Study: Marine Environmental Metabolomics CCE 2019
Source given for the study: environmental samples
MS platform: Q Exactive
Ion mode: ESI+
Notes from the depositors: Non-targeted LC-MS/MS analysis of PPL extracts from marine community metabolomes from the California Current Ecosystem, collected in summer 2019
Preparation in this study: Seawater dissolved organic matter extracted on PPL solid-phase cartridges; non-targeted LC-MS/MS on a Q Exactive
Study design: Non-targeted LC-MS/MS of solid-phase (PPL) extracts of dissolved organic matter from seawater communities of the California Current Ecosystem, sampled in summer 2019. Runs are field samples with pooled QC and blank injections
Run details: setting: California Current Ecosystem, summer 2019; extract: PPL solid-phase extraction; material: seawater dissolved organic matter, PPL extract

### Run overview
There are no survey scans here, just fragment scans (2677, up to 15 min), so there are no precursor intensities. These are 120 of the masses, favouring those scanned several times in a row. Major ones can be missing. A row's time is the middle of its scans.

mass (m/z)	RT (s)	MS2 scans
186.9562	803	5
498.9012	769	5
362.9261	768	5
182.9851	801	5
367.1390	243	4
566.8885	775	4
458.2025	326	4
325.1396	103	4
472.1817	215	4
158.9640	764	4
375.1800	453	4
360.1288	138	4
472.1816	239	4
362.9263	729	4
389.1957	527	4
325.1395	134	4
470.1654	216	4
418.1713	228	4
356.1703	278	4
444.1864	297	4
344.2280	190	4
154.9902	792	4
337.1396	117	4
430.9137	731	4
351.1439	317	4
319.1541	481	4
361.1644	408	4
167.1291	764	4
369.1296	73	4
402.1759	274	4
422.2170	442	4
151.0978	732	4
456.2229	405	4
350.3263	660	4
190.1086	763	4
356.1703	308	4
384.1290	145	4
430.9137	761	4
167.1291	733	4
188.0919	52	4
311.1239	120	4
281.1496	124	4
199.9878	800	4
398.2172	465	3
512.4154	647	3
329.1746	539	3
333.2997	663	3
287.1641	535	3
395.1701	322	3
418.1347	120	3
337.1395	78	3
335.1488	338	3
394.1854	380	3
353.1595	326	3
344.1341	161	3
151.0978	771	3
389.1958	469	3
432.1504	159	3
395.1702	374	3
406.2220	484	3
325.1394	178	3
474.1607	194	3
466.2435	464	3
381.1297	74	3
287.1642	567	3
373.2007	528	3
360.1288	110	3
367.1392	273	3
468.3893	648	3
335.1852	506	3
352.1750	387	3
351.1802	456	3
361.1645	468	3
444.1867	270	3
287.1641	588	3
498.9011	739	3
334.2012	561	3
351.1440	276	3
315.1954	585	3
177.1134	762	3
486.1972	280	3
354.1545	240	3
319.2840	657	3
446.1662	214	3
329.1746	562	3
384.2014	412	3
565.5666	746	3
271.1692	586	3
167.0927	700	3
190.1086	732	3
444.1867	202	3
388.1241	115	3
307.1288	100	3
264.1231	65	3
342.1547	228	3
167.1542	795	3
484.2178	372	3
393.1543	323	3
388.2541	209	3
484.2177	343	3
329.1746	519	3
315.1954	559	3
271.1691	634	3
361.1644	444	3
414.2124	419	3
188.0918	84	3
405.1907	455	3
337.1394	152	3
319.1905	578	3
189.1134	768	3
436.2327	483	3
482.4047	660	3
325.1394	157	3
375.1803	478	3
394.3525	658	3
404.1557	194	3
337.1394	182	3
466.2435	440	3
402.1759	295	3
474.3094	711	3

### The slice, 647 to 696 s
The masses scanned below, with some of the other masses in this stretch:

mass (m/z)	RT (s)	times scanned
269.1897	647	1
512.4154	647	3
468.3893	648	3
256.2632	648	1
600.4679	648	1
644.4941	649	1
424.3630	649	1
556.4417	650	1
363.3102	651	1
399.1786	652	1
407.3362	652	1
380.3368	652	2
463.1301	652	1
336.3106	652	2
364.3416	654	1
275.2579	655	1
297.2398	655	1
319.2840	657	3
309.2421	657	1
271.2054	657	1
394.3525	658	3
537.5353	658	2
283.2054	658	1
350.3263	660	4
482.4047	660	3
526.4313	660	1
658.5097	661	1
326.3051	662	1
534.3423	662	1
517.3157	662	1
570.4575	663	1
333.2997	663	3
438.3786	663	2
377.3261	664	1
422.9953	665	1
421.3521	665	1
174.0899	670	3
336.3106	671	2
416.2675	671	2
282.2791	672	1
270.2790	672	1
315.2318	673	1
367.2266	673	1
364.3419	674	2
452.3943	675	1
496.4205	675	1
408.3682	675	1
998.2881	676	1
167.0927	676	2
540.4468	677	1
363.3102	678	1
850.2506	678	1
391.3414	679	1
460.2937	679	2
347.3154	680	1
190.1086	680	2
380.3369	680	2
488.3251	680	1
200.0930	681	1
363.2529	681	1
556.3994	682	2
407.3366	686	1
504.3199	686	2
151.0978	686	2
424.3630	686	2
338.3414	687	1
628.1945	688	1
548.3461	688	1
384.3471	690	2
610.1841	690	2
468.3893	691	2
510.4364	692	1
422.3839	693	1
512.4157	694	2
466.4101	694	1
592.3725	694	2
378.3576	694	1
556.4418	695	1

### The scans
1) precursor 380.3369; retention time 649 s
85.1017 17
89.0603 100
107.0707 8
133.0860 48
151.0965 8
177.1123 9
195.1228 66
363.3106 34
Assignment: Assigned ions: 363.3106 C20H43O5+, 195.1228 C8H19O5+. Likely 3,6,9,12-Tetraoxatetracosan-1-ol, CCCCCCCCCCCCOCCOCCOCCOCCO or a close isomer (C20H42O5, [M+NH4]+). Estimated probability 0.83.

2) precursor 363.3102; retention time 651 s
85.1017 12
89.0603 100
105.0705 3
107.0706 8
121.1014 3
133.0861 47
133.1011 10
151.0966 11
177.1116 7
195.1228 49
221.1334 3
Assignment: Appears at about the same time as scan 1, and the two masses fit one molecule, C20H42O5, as [M+NH4]+ there and [M+H]+ here. Assigned product ions: 195.1228 C8H19O5+, 151.0966 C6H15O4+, 85.1017 C6H13+. [M+H]+ of C20H42O5; a weak lead is 3,6,9,12-Tetraoxatetracosan-1-ol, CCCCCCCCCCCCOCCOCCOCCOCCO or something close to it. Estimated probability 0.57.
Structure candidates for C20H42O5 [M+H]+, most likely first: 3,6,9,12-Tetraoxatetracosan-1-ol, CCCCCCCCCCCCOCCOCCOCCOCCO 30%; 2-[2-[2-[2-(3-methylundecoxy)ethoxy]ethoxy]ethoxy]ethanol, CCCCCCCCC(C)CCOCCOCCOCCOCCO 3%; other 67%

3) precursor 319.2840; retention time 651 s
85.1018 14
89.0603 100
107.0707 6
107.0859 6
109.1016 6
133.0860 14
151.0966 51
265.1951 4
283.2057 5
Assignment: Likely Triethylene Glycol Monododecyl Ether, CCCCCCCCCCCCOCCOCCOCCO or a close isomer (C18H38O4, [M+H]+). Estimated probability 0.78.

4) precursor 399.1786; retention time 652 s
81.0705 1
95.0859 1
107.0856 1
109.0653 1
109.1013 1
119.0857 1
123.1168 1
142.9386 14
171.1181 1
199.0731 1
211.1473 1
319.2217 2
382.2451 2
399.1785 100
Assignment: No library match. No confident formula. Small ions: 119.0857 C9H11+, 109.1013 C8H13+, 107.0856 C8H11+, 95.0859 C7H11+, 81.0705 C6H9+.

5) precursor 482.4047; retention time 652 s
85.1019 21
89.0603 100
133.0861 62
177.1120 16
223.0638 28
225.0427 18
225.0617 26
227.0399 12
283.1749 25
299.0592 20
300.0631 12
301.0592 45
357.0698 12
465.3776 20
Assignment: Ion formula C25H56NO7+; adduct and structure open. This scan alone may not settle the call.

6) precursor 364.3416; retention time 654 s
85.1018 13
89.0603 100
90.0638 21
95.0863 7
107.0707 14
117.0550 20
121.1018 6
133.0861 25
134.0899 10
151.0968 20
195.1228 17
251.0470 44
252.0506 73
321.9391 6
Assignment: Ion C20H46NO4+, likely [M+NH4]+ of C20H42O4; structure open. Estimated probability 0.87. Likely class: Organooxygen compounds.
Structure candidates for C20H42O4 [M+NH4]+, most likely first: 2-[2-(2-tetradecoxyethoxy)ethoxy]ethanol, CCCCCCCCCCCCCCOCCOCCOCCO 52%; other 48%

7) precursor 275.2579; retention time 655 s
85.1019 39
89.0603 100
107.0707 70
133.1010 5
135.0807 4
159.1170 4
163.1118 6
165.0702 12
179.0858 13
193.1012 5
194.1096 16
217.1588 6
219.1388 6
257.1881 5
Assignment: [M+H]+ of C16H34O3; a weak lead is 2-(2-dodecoxyethoxy)ethanol, CCCCCCCCCCCCOCCOCCO or something close to it. Estimated probability 0.56.

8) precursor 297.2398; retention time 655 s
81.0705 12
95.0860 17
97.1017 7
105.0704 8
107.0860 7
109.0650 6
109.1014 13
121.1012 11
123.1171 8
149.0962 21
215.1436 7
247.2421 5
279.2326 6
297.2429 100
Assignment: Elutes with scan 7, and together they fit one molecule, C16H34O3, as [M+H]+ there and [M+Na]+ here. Going by this scan only: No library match. Formula candidates: C16H34NaO3+, score 0.17. Small ions: 97.1017 C7H13+, 95.0860 C7H11+, 81.0705 C6H9+.

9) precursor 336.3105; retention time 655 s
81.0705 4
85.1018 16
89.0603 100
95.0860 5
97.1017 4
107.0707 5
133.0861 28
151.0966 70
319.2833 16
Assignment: Comes out with scan 3, and the two masses fit one molecule, C18H38O4, as [M+H]+ there and [M+NH4]+ here. Peaks explained: 151.0966 C6H15O4+, 85.1018 C6H13+. Likely Triethylene Glycol Monododecyl Ether, CCCCCCCCCCCCOCCOCCOCCO or a close isomer (C18H38O4, [M+NH4]+). Estimated probability 0.72.

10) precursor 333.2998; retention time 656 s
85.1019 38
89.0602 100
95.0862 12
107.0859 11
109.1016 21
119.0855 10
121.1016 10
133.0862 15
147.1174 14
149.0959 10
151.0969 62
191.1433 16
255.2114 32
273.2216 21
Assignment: [M+H]+ of C19H40O4; a weak lead is 2-[2-(2-tridecoxyethoxy)ethoxy]ethanol, CCCCCCCCCCCCCOCCOCCOCCO or something close to it. Estimated probability 0.51.
Structure candidates for C19H40O4 [M+H]+, most likely first: 2-[2-(2-tridecoxyethoxy)ethoxy]ethanol, CCCCCCCCCCCCCOCCOCCOCCO 27%; other 73%

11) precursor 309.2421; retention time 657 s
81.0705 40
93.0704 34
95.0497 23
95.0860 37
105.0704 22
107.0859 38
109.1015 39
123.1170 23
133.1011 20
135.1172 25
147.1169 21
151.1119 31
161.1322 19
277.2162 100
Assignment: Assigned ions: 277.2162 C18H29O2+, 109.1015 C8H13+, 81.0705 C6H9+. Probably FA 18:3;O methyl ester, C19H32O3, as [M+H]+. Estimated probability 0.73.

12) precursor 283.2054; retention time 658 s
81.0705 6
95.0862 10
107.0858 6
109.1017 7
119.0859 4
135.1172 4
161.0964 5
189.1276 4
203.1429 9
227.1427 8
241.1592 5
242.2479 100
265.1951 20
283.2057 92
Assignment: Peaks explained: 265.1951 C20H25+, 203.1429 C14H19O+, 109.1017 C8H13+, 95.0862 C7H11+. Ion formula C20H27O+; adduct and structure open.

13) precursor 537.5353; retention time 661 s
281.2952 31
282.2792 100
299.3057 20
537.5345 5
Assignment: Peaks explained: 282.2792 C18H36NO+, 281.2952 C18H37N2+. Likely N-[2-(hexadecanoylamino)ethyl]hexadecanamide, CCCCCCCCCCCCCCCC(=O)NCCNC(=O)CCCCCCCCCCCCCCC or a close isomer (C34H68N2O2, [M+H]+). Estimated probability 0.73. Likely class: Fatty Acyls.

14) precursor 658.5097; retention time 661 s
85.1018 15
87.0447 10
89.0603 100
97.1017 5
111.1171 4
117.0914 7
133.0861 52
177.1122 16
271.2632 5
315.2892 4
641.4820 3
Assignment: [M+NH4]+ of C33H68O11; a weak lead is C13-Alcohol-10-ethoxylate, CCCCCCCCCCCCCOCCOCCOCCOCCOCCOCCOCCOCCOCCOCCO or something close to it. Estimated probability 0.52. Likely class: Organooxygen compounds.
Structure candidates for C33H68O11 [M+NH4]+, most likely first: C13-Alcohol-10-ethoxylate, CCCCCCCCCCCCCOCCOCCOCCOCCOCCOCCOCCOCCOCCOCCO 41%; CC(C)CCCCCCCCCCOCCOCCOCCOCCOCCOCCOCCOCCOCCOCCO 5%; other 54%

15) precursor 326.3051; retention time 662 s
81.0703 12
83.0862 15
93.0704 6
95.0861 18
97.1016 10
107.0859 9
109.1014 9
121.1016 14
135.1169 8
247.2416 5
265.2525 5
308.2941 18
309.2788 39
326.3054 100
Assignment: Assigned ions: 121.1016 C9H13+, 95.0861 C7H11+, 83.0862 C6H11+, 81.0703 C6H9+. Ion formula C20H40NO2+; adduct and structure open. Estimated probability 1.00.

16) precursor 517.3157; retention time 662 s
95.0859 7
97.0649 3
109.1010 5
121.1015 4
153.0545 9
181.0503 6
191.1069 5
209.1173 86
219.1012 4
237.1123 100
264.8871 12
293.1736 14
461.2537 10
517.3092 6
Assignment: Ion C30H45O7+, likely [M+H]+ of C30H44O7; structure open. Estimated probability 0.70.

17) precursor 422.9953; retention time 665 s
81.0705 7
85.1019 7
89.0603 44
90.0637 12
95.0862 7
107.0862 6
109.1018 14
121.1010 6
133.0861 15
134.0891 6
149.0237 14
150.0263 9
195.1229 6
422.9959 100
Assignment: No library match. Formula candidates: C14H17BrClN2O6+, score 0.29. Small ions: 133.0861 C6H13O3+, 109.1018 C8H13+, 95.0862 C7H11+, 89.0603 C4H9O2+, 85.1019 C6H13+.

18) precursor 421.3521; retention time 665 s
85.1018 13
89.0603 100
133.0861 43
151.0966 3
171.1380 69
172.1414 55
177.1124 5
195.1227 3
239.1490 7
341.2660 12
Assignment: Fragments: 239.1490 C10H23O6+, 171.1380 C10H19O2+, 85.1018 C6H13+. Ion C23H49O6+, likely [M+H]+ of C23H48O6; structure open. Estimated probability 0.75.
Structure candidates for C23H48O6 [M+H]+, most likely first: 2-[2-[2-[2-(2-tridecoxyethoxy)ethoxy]ethoxy]ethoxy]ethanol, CCCCCCCCCCCCCOCCOCCOCCOCCOCCO 26%; other 74%

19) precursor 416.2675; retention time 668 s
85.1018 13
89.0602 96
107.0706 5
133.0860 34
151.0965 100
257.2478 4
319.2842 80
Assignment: Likely 2-[2-(2-dodecoxyethoxy)ethoxy]ethyl hydrogen sulfate, CCCCCCCCCCCCOCCOCCOCCOS(=O)(=O)O or a close isomer (C18H38O7S, [M+NH4]+). Estimated probability 0.70.

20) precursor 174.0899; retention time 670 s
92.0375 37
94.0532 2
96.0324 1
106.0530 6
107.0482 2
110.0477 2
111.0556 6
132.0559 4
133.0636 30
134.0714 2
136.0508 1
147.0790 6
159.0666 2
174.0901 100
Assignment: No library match. No confident formula. Mass differences fit HCN to 147.0790. Small ions: 134.0714 C7H8N3+, 132.0559 C7H6N3+.

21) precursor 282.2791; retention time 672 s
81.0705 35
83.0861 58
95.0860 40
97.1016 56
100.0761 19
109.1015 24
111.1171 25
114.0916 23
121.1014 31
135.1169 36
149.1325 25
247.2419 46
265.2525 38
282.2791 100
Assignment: A weak lead: FA 18:1 amide, C18H35NO, [M+H]+. Estimated probability 0.52.

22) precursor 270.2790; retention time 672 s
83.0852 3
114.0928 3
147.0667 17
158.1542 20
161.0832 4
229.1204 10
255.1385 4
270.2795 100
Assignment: Best ion formula, uncertain: C17H36NO+. This scan alone may not settle the call.

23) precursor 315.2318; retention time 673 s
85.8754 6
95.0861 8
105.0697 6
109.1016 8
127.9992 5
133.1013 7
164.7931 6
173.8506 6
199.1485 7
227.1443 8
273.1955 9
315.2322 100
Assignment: Best ion formula, uncertain: C21H31O2+. Estimated probability 0.77.
Structure candidates for C21H30O2 [M+H]+, most likely first: COC(=O)C1(C)CCC=C(C)C1CCc1cccc(C(C)C)c1 8%; COC(=O)C1(C)CCCC(C)=C1CCc1cccc(C(C)C)c1 4%; C=C1CCCC(C)(C(=O)OC)C1CCc1cccc(C(C)C)c1 4%; other 84%

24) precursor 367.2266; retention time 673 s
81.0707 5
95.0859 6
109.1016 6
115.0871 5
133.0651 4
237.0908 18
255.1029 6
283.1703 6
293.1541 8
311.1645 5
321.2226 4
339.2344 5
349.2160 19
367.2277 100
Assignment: Fragment formulas: 293.1541 C20H21O2+, 255.1029 C16H15O3+, 109.1016 C8H13+, 95.0859 C7H11+. Ion formula C24H31O3+; adduct and structure open. Estimated probability 0.99.

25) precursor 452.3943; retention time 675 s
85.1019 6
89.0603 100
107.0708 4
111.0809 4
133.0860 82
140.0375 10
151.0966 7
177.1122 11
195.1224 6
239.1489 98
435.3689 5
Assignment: Fragment formulas: 435.3689 C24H51O6+, 239.1489 C10H23O6+, 195.1224 C8H19O5+, 151.0966 C6H15O4+, 85.1019 C6H13+. Likely CCCCCCCCCCCCCCOCCOCCOCCOCCOCCO or a close isomer (C24H50O6, [M+NH4]+). Estimated probability 0.74.

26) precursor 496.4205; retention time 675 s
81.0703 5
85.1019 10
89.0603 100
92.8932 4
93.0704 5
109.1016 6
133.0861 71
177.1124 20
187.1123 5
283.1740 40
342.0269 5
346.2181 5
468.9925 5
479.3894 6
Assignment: Ion C26H58NO7+, likely [M+NH4]+ of C26H54O7; structure open. Estimated probability 0.89.

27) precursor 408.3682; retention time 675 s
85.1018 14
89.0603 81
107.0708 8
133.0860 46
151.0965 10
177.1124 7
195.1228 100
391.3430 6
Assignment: [M+NH4]+ of C22H46O5; a weak lead is 2-[2-[2-(2-tetradecoxyethoxy)ethoxy]ethoxy]ethanol, CCCCCCCCCCCCCCOCCOCCOCCOCCO or something close to it. Estimated probability 0.64.

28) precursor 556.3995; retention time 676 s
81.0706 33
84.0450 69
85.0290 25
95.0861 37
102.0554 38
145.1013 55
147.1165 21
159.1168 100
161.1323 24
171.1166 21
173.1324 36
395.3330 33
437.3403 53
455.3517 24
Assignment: Fragments: 159.1168 C12H15+, 84.0450 C4H6NO+. Ion C34H54NO5+, likely [M+H]+ of C34H53NO5; structure open. Estimated probability 0.85.

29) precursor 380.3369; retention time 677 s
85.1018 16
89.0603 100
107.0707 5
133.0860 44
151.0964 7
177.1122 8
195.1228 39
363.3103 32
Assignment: Assigned product ions: 195.1228 C8H19O5+, 151.0964 C6H15O4+, 107.0707 C4H11O3+, 85.1018 C6H13+. Likely 3,6,9,12-Tetraoxatetracosan-1-ol, CCCCCCCCCCCCOCCOCCOCCOCCO or a close isomer (C20H42O5, [M+NH4]+). Estimated probability 0.83.

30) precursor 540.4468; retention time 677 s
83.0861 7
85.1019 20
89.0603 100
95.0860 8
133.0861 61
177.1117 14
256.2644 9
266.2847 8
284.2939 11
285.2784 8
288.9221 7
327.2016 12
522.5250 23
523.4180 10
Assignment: [M+NH4]+ of C28H58O8; a weak lead is CCCCCCCCCCCCCCOCCOCCOCCOCCOCCOCCOCCO or something close to it. Estimated probability 0.52.

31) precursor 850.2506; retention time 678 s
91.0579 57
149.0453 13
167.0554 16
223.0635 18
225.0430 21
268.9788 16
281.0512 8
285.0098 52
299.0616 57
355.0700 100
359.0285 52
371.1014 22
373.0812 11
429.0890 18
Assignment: Likely siloxane background ion. Estimated probability 0.95.

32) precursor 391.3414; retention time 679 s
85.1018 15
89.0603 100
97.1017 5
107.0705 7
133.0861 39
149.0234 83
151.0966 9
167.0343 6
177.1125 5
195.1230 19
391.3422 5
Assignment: Comes out with scan 27, and the two masses fit one molecule, C22H46O5, as [M+NH4]+ there and [M+H]+ here. Assigned product ions: 195.1230 C8H19O5+, 151.0966 C6H15O4+, 107.0705 C4H11O3+, 97.1017 C7H13+, 85.1018 C6H13+. Likely 2-[2-[2-(2-tetradecoxyethoxy)ethoxy]ethoxy]ethanol, CCCCCCCCCCCCCCOCCOCCOCCOCCO or a close isomer (C22H46O5, [M+H]+). Estimated probability 0.71.

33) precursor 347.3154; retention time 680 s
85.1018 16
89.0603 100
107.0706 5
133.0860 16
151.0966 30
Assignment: Likely 2-[2-(2-tetradecoxyethoxy)ethoxy]ethanol, CCCCCCCCCCCCCCOCCOCCOCCO or a close isomer (C20H42O4, [M+H]+). Estimated probability 0.72.

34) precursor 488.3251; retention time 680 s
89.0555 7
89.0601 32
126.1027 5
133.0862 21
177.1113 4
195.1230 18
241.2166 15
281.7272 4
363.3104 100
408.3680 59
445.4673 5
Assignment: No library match. No confident formula. Small ions: 133.0862 C6H13O3+, 89.0601 C4H9O2+.

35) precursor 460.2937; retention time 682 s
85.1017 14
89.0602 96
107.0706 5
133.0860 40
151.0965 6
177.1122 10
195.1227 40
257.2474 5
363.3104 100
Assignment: Ion formula C20H46NO8S+; adduct and structure open. Estimated probability 0.99.

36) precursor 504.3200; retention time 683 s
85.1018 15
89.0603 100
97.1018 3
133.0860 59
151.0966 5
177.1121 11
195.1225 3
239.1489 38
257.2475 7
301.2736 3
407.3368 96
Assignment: Assigned ions: 239.1489 C10H23O6+, 133.0860 C6H13O3+, 89.0603 C4H9O2+. Likely C12-alkyl-5-ethoxy-sulfate, CCCCCCCCCCCCOCCOCCOCCOCCOCCOS(=O)(=O)O or a close isomer (C22H46O9S, [M+NH4]+). Estimated probability 0.74. Likely class: Organic sulfuric acids and derivatives.

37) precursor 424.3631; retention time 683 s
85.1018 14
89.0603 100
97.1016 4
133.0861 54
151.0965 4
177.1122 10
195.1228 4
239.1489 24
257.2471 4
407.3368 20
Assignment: Likely Laureth-5, CCCCCCCCCCCCOCCOCCOCCOCCOCCO or a close isomer (C22H46O6, [M+NH4]+). Estimated probability 0.82.

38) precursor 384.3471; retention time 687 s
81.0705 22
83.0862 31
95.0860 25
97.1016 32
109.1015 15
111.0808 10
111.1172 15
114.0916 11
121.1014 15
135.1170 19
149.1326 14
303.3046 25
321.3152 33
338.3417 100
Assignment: Assigned ions: 97.1016 C7H13+, 95.0860 C7H11+, 83.0862 C6H11+, 81.0705 C6H9+. Ion C23H46NO3+, likely [M+H]+ of C23H45NO3; structure open. Estimated probability 0.98.
Structure candidates for C23H45NO3 [M+H]+, most likely first: 23-amino-23-oxotricosanoic acid, NC(=O)CCCCCCCCCCCCCCCCCCCCCC(=O)O 14%; other 86%

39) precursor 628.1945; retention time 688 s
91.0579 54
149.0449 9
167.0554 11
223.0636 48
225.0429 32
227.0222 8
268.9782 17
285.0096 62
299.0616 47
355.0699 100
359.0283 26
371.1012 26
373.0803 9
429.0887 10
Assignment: Likely siloxane background ion. Estimated probability 0.95.

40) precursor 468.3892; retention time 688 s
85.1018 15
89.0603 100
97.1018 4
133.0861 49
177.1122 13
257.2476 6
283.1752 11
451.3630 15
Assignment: Ion C24H54NO7+, likely [M+NH4]+ of C24H50O7; structure open. Estimated probability 0.82.
Structure candidates for C24H50O7 [M+NH4]+, most likely first: Hexaethylene glycol monododecyl ether, CCCCCCCCCCCCOCCOCCOCCOCCOCCOCCO 38%; CCCCCCCCCCC(C)OCCOCCOCCOCCOCCOCCO (in silico) 5%; other 57%

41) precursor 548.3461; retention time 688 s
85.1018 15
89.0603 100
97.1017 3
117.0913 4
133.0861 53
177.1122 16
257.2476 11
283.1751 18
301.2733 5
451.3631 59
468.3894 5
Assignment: [M+NH4]+ of C24H50O10S; a weak lead is CCCCCCCCCCCCOCCOCCOCCOCCOCCOCCOS(=O)(=O)O or something close to it. Estimated probability 0.70.

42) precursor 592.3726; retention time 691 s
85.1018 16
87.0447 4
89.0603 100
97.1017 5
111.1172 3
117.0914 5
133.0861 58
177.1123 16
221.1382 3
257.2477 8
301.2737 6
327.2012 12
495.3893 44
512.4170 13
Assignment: Assigned product ions: 495.3893 C26H55O8+, 257.2477 C16H33O2+, 177.1123 C8H17O4+, 133.0861 C6H13O3+, 89.0603 C4H9O2+, 85.1018 C6H13+. [M+NH4]+ of C26H54O11S; a weak lead is CCCCCCCCCCCCOCCOCCOCCOCCOCCOCCOCCOS(=O)(=O)O or something close to it. Estimated probability 0.57.

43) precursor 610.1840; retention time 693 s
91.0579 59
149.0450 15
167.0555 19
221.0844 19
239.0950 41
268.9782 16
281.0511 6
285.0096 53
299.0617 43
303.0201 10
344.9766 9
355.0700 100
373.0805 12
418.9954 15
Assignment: Likely siloxane background ion. Estimated probability 0.95.

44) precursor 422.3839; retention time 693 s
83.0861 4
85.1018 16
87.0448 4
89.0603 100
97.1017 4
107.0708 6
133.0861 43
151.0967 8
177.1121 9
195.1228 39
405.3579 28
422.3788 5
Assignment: [M+NH4]+ of C23H48O5; a weak lead is 2-[2-[2-(2-pentadecoxyethoxy)ethoxy]ethoxy]ethanol, CCCCCCCCCCCCCCCOCCOCCOCCOCCO or something close to it. Estimated probability 0.52.

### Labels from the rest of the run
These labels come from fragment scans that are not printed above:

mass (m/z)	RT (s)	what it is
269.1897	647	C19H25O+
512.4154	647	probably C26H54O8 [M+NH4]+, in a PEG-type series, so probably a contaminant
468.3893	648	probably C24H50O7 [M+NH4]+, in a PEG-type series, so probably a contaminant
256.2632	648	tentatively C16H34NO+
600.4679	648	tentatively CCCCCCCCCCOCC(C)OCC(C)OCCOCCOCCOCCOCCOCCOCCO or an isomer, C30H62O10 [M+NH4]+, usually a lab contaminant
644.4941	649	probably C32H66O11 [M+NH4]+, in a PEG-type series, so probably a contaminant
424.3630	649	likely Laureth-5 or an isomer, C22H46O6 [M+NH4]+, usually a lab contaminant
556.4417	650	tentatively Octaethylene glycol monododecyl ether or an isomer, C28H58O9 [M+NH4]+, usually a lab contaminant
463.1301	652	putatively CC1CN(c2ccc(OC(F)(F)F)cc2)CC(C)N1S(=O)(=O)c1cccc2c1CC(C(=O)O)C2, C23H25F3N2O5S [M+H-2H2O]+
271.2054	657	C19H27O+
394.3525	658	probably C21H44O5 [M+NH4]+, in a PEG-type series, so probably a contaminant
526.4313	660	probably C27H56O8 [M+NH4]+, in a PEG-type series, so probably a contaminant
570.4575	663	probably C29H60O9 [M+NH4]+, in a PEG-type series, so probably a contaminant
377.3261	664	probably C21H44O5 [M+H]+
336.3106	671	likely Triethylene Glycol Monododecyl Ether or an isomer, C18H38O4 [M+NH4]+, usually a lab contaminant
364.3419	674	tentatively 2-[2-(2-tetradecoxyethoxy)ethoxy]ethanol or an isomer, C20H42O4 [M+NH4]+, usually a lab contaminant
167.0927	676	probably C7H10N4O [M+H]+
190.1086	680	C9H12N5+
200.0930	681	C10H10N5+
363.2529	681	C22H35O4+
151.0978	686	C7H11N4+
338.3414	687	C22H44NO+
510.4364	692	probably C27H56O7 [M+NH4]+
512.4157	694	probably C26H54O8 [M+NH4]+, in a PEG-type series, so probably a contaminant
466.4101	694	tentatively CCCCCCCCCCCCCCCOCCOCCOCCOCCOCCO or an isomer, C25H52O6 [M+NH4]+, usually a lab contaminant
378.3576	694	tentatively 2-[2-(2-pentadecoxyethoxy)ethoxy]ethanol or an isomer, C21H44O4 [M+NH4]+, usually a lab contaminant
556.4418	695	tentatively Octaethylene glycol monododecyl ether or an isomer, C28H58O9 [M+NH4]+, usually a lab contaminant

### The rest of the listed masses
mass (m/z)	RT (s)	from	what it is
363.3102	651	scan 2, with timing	probably [M+H]+ of the molecule that gives 380.3368 (likely 3,6,9,12-Tetraoxatetracosan-1-ol or an isomer), usually a lab contaminant
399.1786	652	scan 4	no label
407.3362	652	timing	probably [M+H]+ of the molecule that gives 424.3630 (likely Laureth-5 or an isomer), usually a lab contaminant
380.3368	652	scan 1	likely 3,6,9,12-Tetraoxatetracosan-1-ol or an isomer, C20H42O5 [M+NH4]+, usually a lab contaminant
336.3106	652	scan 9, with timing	probably [M+NH4]+ of the molecule that gives 319.2840 (likely Triethylene Glycol Monododecyl Ether or an isomer), usually a lab contaminant
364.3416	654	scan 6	probably C20H42O4 [M+NH4]+, in a PEG-type series, so probably a contaminant
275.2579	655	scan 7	tentatively 2-(2-dodecoxyethoxy)ethanol or an isomer, C16H34O3 [M+H]+, usually a lab contaminant
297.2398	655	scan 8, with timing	probably [M+Na]+ of the molecule that gives 275.2579 (tentatively 2-(2-dodecoxyethoxy)ethanol or an isomer), usually a lab contaminant
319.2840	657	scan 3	likely Triethylene Glycol Monododecyl Ether or an isomer, C18H38O4 [M+H]+, usually a lab contaminant
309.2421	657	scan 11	likely FA 18:3;O methyl ester, C19H32O3 [M+H]+
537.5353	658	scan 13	likely N-[2-(hexadecanoylamino)ethyl]hexadecanamide or an isomer, C34H68N2O2 [M+H]+, usually a lab contaminant
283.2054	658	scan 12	probably C20H27O+
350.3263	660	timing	probably [M+NH4]+ of the molecule that gives 333.2997 (tentatively 2-[2-(2-tridecoxyethoxy)ethoxy]ethanol or an isomer), usually a lab contaminant
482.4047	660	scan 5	probably C25H56NO7+, in a PEG-type series, so probably a contaminant
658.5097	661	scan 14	tentatively C13-Alcohol-10-ethoxylate or an isomer, C33H68O11 [M+NH4]+, usually a lab contaminant
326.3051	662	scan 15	C20H40NO2+
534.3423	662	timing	probably [M+NH4]+ of the molecule that gives 517.3157 (C30H44O7)
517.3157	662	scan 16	probably C30H44O7 [M+H]+
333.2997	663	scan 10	tentatively 2-[2-(2-tridecoxyethoxy)ethoxy]ethanol or an isomer, C19H40O4 [M+H]+, usually a lab contaminant
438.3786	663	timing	probably [M+NH4]+ of the molecule that gives 421.3521 (C23H48O6)
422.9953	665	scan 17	no label
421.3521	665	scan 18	probably C23H48O6 [M+H]+
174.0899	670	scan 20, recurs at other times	no label (perhaps background, or a peak's tail)
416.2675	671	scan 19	likely 2-[2-(2-dodecoxyethoxy)ethoxy]ethyl hydrogen sulfate or an isomer, C18H38O7S [M+NH4]+, usually a lab contaminant
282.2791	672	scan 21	tentatively FA 18:1 amide, C18H35NO [M+H]+, usually a lab contaminant
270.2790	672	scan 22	tentatively C17H36NO+
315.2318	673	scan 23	tentatively C21H31O2+
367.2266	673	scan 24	C24H31O3+
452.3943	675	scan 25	likely CCCCCCCCCCCCCCOCCOCCOCCOCCOCCO or an isomer, C24H50O6 [M+NH4]+, usually a lab contaminant
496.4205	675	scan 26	probably C26H54O7 [M+NH4]+, in a PEG-type series, so probably a contaminant
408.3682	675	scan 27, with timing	probably [M+NH4]+ of the molecule that gives 391.3414 (C22H46O5), usually a lab contaminant
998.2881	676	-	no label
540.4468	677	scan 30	tentatively CCCCCCCCCCCCCCOCCOCCOCCOCCOCCOCCOCCO or an isomer, C28H58O8 [M+NH4]+, usually a lab contaminant
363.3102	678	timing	probably [M+H]+ of the molecule that gives 380.3369 (likely 3,6,9,12-Tetraoxatetracosan-1-ol or an isomer), usually a lab contaminant
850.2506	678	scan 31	probably a siloxane background ion
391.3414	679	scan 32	likely 2-[2-[2-(2-tetradecoxyethoxy)ethoxy]ethoxy]ethanol or an isomer, C22H46O5 [M+H]+, usually a lab contaminant
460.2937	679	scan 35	C20H46NO8S+, in a PEG-type series, so probably a contaminant
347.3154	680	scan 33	likely 2-[2-(2-tetradecoxyethoxy)ethoxy]ethanol or an isomer, C20H42O4 [M+H]+, usually a lab contaminant
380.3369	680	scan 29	likely 3,6,9,12-Tetraoxatetracosan-1-ol or an isomer, C20H42O5 [M+NH4]+, usually a lab contaminant
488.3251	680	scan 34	no label
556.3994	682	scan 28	probably C34H53NO5 [M+H]+
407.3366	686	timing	probably [M+H]+ of the molecule that gives 424.3630 (likely Laureth-5 or an isomer), usually a lab contaminant
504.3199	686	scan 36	likely C12-alkyl-5-ethoxy-sulfate or an isomer, C22H46O9S [M+NH4]+, usually a lab contaminant
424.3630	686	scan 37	likely Laureth-5 or an isomer, C22H46O6 [M+NH4]+, usually a lab contaminant
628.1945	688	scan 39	probably a siloxane background ion
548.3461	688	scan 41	tentatively CCCCCCCCCCCCOCCOCCOCCOCCOCCOCCOS(=O)(=O)O or an isomer, C24H50O10S [M+NH4]+, usually a lab contaminant
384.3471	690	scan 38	probably C23H45NO3 [M+H]+
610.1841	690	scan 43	probably a siloxane background ion
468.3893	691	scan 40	probably C24H50O7 [M+NH4]+, in a PEG-type series, so probably a contaminant
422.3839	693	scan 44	tentatively 2-[2-[2-(2-pentadecoxyethoxy)ethoxy]ethoxy]ethanol or an isomer, C23H48O5 [M+NH4]+, usually a lab contaminant
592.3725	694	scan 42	tentatively CCCCCCCCCCCCOCCOCCOCCOCCOCCOCCOCCOS(=O)(=O)O or an isomer, C26H54O11S [M+NH4]+, usually a lab contaminant

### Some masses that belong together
- At 649 s, 2 masses probably come from one molecule, likely Laureth-5 or an isomer (C22H46O6), usually a lab contaminant: 424.3630 [M+NH4]+ and 407.3362 [M+H]+.
- At 652 s, 2 masses probably come from one molecule, likely 3,6,9,12-Tetraoxatetracosan-1-ol or an isomer (C20H42O5), usually a lab contaminant: 380.3368 [M+NH4]+ and 363.3102 [M+H]+.
- At 655 s, 2 masses probably come from one molecule, tentatively 2-(2-dodecoxyethoxy)ethanol or an isomer (C16H34O3), usually a lab contaminant: 275.2579 [M+H]+ and 297.2398 [M+Na]+.
- At 657 s, 2 masses probably come from one molecule, likely Triethylene Glycol Monododecyl Ether or an isomer (C18H38O4), usually a lab contaminant: 319.2840 [M+H]+ and 336.3106 [M+NH4]+.
- At 662 s, 2 masses probably come from one molecule, C30H44O7: 517.3157 [M+H]+ and 534.3423 [M+NH4]+.
- At 663 s, 2 masses probably come from one molecule, tentatively 2-[2-(2-tridecoxyethoxy)ethoxy]ethanol or an isomer (C19H40O4), usually a lab contaminant: 333.2997 [M+H]+ and 350.3263 [M+NH4]+.
- At 665 s, 2 masses probably come from one molecule, C23H48O6: 421.3521 [M+H]+ and 438.3786 [M+NH4]+.
- At 679 s, 2 masses probably come from one molecule, likely 2-[2-[2-(2-tetradecoxyethoxy)ethoxy]ethoxy]ethanol or an isomer (C22H46O5), usually a lab contaminant: 391.3414 [M+H]+ and 408.3682 [M+NH4]+.
- At 680 s, 2 masses probably come from one molecule, likely 3,6,9,12-Tetraoxatetracosan-1-ol or an isomer (C20H42O5), usually a lab contaminant: 380.3369 [M+NH4]+ and 363.3102 [M+H]+.
- At 686 s, 2 masses probably come from one molecule, likely Laureth-5 or an isomer (C22H46O6), usually a lab contaminant: 424.3630 [M+NH4]+ and 407.3366 [M+H]+.